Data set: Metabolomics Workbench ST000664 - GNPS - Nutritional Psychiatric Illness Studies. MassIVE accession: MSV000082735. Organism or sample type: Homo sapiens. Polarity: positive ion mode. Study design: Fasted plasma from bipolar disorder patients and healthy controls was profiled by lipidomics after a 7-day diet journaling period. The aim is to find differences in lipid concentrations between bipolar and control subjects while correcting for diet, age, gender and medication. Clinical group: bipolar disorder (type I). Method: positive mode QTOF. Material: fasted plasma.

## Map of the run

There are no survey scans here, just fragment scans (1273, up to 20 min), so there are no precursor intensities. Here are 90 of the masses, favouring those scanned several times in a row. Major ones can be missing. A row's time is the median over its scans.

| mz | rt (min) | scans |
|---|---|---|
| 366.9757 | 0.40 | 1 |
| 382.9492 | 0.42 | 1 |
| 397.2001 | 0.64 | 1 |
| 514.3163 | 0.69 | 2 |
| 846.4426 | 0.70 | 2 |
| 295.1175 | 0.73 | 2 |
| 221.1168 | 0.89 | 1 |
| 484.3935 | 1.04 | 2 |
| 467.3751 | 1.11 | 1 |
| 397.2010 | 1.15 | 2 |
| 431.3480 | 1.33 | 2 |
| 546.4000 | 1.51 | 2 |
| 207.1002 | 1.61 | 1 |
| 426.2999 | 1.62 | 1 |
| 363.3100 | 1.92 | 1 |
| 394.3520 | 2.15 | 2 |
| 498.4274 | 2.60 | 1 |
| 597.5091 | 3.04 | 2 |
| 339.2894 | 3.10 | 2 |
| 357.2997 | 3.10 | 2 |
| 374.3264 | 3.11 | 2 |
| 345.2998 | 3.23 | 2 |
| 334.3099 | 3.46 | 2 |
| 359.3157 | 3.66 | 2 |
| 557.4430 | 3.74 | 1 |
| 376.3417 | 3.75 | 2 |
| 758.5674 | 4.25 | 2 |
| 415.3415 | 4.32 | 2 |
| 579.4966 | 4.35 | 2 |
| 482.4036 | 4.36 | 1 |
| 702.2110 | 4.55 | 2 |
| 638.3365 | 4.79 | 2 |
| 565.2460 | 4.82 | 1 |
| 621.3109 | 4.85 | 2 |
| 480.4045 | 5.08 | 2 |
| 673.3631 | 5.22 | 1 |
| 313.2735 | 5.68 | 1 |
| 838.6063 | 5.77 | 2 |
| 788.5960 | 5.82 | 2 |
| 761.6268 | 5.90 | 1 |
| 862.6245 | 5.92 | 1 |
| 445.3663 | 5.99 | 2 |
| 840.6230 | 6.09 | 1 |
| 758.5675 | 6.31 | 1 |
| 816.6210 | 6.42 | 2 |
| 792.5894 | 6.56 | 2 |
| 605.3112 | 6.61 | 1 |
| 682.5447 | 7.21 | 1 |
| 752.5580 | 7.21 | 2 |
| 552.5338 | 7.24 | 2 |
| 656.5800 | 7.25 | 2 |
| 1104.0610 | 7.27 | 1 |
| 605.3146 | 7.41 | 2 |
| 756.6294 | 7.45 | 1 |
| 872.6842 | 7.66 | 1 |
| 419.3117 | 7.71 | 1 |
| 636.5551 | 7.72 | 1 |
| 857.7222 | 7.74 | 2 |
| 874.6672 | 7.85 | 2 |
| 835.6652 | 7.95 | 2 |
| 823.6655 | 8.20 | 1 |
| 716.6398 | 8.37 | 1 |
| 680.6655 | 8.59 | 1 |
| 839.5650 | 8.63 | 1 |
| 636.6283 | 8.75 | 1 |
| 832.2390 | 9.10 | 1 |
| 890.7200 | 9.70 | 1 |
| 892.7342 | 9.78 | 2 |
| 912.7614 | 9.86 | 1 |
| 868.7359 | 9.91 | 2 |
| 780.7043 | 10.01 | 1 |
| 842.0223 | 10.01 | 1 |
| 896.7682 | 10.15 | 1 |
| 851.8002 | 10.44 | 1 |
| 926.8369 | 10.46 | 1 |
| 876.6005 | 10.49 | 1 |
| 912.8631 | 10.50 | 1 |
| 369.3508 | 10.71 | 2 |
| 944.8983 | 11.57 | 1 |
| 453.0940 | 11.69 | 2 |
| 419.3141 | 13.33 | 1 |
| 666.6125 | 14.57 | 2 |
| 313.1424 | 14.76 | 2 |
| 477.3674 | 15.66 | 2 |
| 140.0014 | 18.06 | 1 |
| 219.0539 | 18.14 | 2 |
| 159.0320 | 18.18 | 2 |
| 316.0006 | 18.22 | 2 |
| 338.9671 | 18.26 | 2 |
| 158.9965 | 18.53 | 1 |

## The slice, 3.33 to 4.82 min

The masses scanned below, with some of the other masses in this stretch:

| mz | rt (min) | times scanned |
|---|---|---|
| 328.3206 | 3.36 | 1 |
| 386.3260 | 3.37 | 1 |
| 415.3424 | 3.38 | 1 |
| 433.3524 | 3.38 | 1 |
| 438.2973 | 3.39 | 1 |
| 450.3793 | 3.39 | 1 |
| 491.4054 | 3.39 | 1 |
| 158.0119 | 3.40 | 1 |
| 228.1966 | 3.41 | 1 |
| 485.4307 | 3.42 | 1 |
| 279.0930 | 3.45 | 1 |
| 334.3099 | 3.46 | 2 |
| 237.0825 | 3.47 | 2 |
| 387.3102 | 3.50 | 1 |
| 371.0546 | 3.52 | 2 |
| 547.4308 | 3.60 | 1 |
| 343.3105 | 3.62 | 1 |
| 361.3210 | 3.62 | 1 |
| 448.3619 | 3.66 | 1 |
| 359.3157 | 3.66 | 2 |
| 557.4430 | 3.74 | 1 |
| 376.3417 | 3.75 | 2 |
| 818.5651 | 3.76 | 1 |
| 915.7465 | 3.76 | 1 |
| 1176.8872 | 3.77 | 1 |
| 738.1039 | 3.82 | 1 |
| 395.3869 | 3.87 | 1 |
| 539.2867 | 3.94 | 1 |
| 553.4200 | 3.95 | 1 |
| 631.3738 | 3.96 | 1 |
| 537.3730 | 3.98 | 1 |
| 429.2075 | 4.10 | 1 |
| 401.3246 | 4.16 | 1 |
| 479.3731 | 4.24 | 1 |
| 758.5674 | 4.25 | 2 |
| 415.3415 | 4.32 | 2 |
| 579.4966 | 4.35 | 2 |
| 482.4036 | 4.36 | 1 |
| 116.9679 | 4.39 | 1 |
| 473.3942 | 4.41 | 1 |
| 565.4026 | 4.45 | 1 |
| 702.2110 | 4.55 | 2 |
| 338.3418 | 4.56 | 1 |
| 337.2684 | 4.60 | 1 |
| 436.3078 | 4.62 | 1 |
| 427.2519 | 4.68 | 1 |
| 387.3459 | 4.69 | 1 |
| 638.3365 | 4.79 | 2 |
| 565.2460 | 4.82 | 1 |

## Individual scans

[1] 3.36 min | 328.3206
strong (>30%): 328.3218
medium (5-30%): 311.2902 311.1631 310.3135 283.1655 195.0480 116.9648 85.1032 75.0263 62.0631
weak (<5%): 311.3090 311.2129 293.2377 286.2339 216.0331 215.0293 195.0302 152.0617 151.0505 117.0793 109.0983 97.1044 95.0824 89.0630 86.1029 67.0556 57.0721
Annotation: Composition C20H42NO2+; not identified further.

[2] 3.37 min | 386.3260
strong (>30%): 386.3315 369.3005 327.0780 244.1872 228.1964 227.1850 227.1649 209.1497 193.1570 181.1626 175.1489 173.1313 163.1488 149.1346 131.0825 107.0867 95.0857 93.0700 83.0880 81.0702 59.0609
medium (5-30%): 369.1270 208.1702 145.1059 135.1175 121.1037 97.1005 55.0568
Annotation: Mass differences fit NH3 to 369.3005. Fragments with one fitting formula: 163.1488 C12H19+, 135.1175 C10H15+, 107.0867 C8H11+, 97.1005 C7H13+, 95.0857 C7H11+, 93.0700 C7H9+, 81.0702 C6H9+, 59.0609 C2H7N2+.

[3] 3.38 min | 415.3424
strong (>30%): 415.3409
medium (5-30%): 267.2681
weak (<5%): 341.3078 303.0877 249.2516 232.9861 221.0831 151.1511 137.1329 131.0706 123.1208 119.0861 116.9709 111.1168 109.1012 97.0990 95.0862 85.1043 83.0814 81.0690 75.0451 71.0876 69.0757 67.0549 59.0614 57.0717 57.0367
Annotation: C24H47O5+; most likely C24H46O5 as [M+H]+. No structure assigned.
Peak assignments:
  67.0549 = C5H7+
  75.0451 = C3H7O2+
  81.0690 = C6H9+
  95.0862 = C7H11+
  109.1012 = C8H13+
  111.1168 = C8H15+
  119.0861 = C9H11+
  131.0706 = C6H11O3+
  137.1329 = C10H17+
  267.2681 = C18H35O+
  415.3409 = precursor

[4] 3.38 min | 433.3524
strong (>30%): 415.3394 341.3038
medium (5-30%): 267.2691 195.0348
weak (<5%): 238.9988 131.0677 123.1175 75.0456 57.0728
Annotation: Tentatively 3-(2,3-Dihydroxypropoxy)-2-hydroxypropyl stearate, CCCCCCCCCCCCCCCCCC(=O)OCC(O)COCC(O)CO or a related isomer (C24H48O6, [M+H]+).
Peak assignments:
  267.2691 = C18H35O+
  341.3038 = C21H41O3+
  415.3394 = C24H47O5+

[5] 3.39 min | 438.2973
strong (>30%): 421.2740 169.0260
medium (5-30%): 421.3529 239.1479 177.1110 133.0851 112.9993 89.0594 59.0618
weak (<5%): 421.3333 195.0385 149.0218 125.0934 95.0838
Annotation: Mass differences fit NH3 to 421.2740. Formula candidates: C21H45NO6P+ 0.75; C26H41NNaO3+ 0.22. Under C21H45NO6P+: fragments: 421.2740 C21H42O6P+, 169.0260 C4H10O5P+, 112.9993 CH6O4P+.

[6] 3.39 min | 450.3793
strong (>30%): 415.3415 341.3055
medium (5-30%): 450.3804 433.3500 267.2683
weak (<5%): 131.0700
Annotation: Comes out with scan 4, and the two masses fit one molecule, C24H48O6, as [M+H]+ there and [M+NH4]+ here. Tentatively 3-(2,3-Dihydroxypropoxy)-2-hydroxypropyl stearate, CCCCCCCCCCCCCCCCCC(=O)OCC(O)COCC(O)CO or a related isomer (C24H48O6, [M+NH4]+).
Peak assignments:
  341.3055 = C21H41O3+
  415.3415 = C24H47O5+
  433.3500 = C24H49O6+
  450.3804 = precursor

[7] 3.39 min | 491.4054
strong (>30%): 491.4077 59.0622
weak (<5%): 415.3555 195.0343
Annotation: Composition C26H55N2O6+; not identified further. This ion alone may not settle the call.

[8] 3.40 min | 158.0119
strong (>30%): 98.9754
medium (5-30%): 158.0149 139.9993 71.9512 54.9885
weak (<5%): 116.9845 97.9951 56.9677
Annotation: Likely inorganic or metal-containing ion.

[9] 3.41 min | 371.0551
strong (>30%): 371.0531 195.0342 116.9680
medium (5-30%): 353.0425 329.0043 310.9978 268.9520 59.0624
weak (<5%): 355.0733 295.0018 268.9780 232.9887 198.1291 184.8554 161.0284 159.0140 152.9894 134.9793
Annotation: Likely metal adduct ion. This scan alone may not settle the call.

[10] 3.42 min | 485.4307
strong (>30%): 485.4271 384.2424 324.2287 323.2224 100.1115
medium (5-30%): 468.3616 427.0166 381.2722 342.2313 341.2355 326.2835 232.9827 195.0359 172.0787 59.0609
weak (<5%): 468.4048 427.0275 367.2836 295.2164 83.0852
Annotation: Fragments with one fitting formula: 100.1115 C6H14N+, 59.0609 C2H7N2+.

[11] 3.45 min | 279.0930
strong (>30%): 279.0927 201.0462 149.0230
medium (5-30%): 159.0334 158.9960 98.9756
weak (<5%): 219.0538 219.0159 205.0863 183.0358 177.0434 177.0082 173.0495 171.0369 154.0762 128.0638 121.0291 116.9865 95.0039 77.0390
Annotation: [M+H]+ of C18H15OP: Triphenylphosphine oxide, O=P(c1ccccc1)(c1ccccc1)c1ccccc1, or an isomer much like it.

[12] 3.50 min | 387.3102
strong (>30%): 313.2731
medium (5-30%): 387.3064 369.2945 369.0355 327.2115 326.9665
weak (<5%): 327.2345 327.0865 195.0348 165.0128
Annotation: C22H43O5+; most likely C22H42O5 as [M+H]+. No structure assigned. This scan alone may not settle the call.
Peak assignments:
  313.2731 = C19H37O3+
  387.3064 = precursor

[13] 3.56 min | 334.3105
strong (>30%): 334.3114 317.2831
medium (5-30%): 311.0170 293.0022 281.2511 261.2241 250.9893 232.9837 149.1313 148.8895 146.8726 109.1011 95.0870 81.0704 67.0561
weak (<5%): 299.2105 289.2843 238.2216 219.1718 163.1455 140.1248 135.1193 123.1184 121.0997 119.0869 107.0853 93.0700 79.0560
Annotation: Tentative composition C22H40NO+. This scan alone may not settle the call.

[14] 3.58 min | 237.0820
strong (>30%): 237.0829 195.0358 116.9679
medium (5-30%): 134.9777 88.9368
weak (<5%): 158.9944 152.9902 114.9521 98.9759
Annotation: Likely inorganic or metal-containing ion.

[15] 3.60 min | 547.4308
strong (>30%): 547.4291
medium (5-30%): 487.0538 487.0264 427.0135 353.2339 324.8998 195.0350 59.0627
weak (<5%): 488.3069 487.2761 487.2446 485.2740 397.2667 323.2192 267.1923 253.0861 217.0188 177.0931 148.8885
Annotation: Tentative composition C29H59N2O7+. This ion alone may not settle the call.

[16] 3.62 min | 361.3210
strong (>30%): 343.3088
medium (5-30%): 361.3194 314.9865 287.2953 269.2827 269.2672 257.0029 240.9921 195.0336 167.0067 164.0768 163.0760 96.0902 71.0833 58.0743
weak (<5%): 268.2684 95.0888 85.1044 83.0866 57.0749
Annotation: Tentative composition C21H43O4+. The selected precursor is its M+2 isotope peak.

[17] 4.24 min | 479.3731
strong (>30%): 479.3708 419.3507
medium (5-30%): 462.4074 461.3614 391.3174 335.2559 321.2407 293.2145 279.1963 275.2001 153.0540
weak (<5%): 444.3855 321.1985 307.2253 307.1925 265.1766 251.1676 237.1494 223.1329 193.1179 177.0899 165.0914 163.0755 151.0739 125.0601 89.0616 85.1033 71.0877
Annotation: Composition C29H51O5+; not identified further.
Peak assignments:
  125.0601 = C7H9O2+
  153.0540 = C8H9O3+
  163.0755 = C10H11O2+
  165.0914 = C10H13O2+
  177.0899 = C11H13O2+
  223.1329 = C13H19O3+
  237.1494 = C14H21O3+
  275.2001 = C18H27O2+
  279.1963 = C17H27O3+
  307.1925 = C18H27O4+
  307.2253 = C19H31O3+
  321.2407 = C20H33O3+
  335.2559 = C21H35O3+
  419.3507 = C27H47O3+
  461.3614 = C29H49O4+
  479.3708 = precursor

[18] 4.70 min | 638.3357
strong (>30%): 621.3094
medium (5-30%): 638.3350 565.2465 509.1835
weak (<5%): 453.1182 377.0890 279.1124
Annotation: Tentative composition C33H54NO7P2+.
Ranked candidates for C33H50O7P2 [M+NH4]+:
  0.39 CC(C)(C)c1ccc(OP2OCC3(CO2)COP(=O)(Oc2ccc(C(C)(C)C)cc2C(C)(C)C)OC3)c(C(C)(C)C)c1
  0.61 none of these
Peak assignments:
  509.1835 = C25H35O7P2+
  565.2465 = C29H43O7P2+
  621.3094 = C33H51O7P2+
  638.3350 = precursor

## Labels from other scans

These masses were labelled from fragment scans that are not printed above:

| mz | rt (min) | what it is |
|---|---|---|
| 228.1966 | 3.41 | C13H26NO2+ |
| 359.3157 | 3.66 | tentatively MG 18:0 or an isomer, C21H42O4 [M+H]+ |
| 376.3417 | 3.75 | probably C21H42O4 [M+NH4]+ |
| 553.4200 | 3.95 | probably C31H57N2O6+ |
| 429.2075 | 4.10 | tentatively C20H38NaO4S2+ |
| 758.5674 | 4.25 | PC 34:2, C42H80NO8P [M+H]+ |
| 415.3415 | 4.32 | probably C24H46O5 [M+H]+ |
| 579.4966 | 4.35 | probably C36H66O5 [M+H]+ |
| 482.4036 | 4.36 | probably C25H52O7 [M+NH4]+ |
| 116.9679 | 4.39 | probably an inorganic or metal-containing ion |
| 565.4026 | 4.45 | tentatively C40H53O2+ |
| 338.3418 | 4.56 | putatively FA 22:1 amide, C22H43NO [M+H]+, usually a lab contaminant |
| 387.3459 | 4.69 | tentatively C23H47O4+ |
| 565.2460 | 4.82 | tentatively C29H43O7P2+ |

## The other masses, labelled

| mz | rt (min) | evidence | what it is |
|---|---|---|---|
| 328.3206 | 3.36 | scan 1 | probably C20H42NO2+ |
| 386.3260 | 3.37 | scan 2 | unknown |
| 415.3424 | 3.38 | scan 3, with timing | probably [M+H-H2O]+ of the molecule that gives 433.3524 (C24H48O6), usually a lab contaminant |
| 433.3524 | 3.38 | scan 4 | tentatively 3-(2,3-Dihydroxypropoxy)-2-hydroxypropyl stearate or an isomer, C24H48O6 [M+H]+, usually a lab contaminant |
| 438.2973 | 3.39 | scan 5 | unknown |
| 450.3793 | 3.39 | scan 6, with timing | probably [M+NH4]+ of the molecule that gives 433.3524 (C24H48O6), usually a lab contaminant |
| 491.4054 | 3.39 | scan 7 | probably C26H55N2O6+ |
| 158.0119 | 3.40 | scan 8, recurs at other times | probably an inorganic or metal-containing ion (perhaps background, or a peak's tail) |
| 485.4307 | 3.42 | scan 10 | unknown |
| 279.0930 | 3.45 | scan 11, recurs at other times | likely Triphenylphosphine oxide or an isomer, C18H15OP [M+H]+, usually a lab contaminant (perhaps background, or a peak's tail) |
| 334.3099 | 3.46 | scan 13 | tentatively C22H40NO+ |
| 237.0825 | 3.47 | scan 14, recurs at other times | probably an inorganic or metal-containing ion (perhaps background, or a peak's tail) |
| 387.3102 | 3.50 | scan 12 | probably C22H42O5 [M+H]+ |
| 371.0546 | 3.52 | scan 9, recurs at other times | probably a metal adduct ion (perhaps background, or a peak's tail) |
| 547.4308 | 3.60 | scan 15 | tentatively C29H59N2O7+ |
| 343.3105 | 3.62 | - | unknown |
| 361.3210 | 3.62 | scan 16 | perhaps an isotope peak of C21H43O4+ |
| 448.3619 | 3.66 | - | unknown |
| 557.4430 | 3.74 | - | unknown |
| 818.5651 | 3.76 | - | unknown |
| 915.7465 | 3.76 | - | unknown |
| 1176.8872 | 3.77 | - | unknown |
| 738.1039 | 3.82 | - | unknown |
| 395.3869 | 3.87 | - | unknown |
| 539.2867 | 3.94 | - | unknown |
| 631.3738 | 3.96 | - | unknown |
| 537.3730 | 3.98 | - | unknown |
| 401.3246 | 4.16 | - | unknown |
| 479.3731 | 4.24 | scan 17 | C29H51O5+ |
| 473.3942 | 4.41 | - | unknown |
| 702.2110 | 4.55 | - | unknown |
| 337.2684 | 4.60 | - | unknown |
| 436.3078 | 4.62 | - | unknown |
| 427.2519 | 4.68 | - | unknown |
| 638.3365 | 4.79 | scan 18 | tentatively C33H54NO7P2+ |

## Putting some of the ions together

- At 3.38 min, 3 masses probably come from one molecule, tentatively 3-(2,3-Dihydroxypropoxy)-2-hydroxypropyl stearate or an isomer (C24H48O6), usually a lab contaminant: 433.3524 [M+H]+, 450.3793 [M+NH4]+ and 415.3424 [M+H-H2O]+.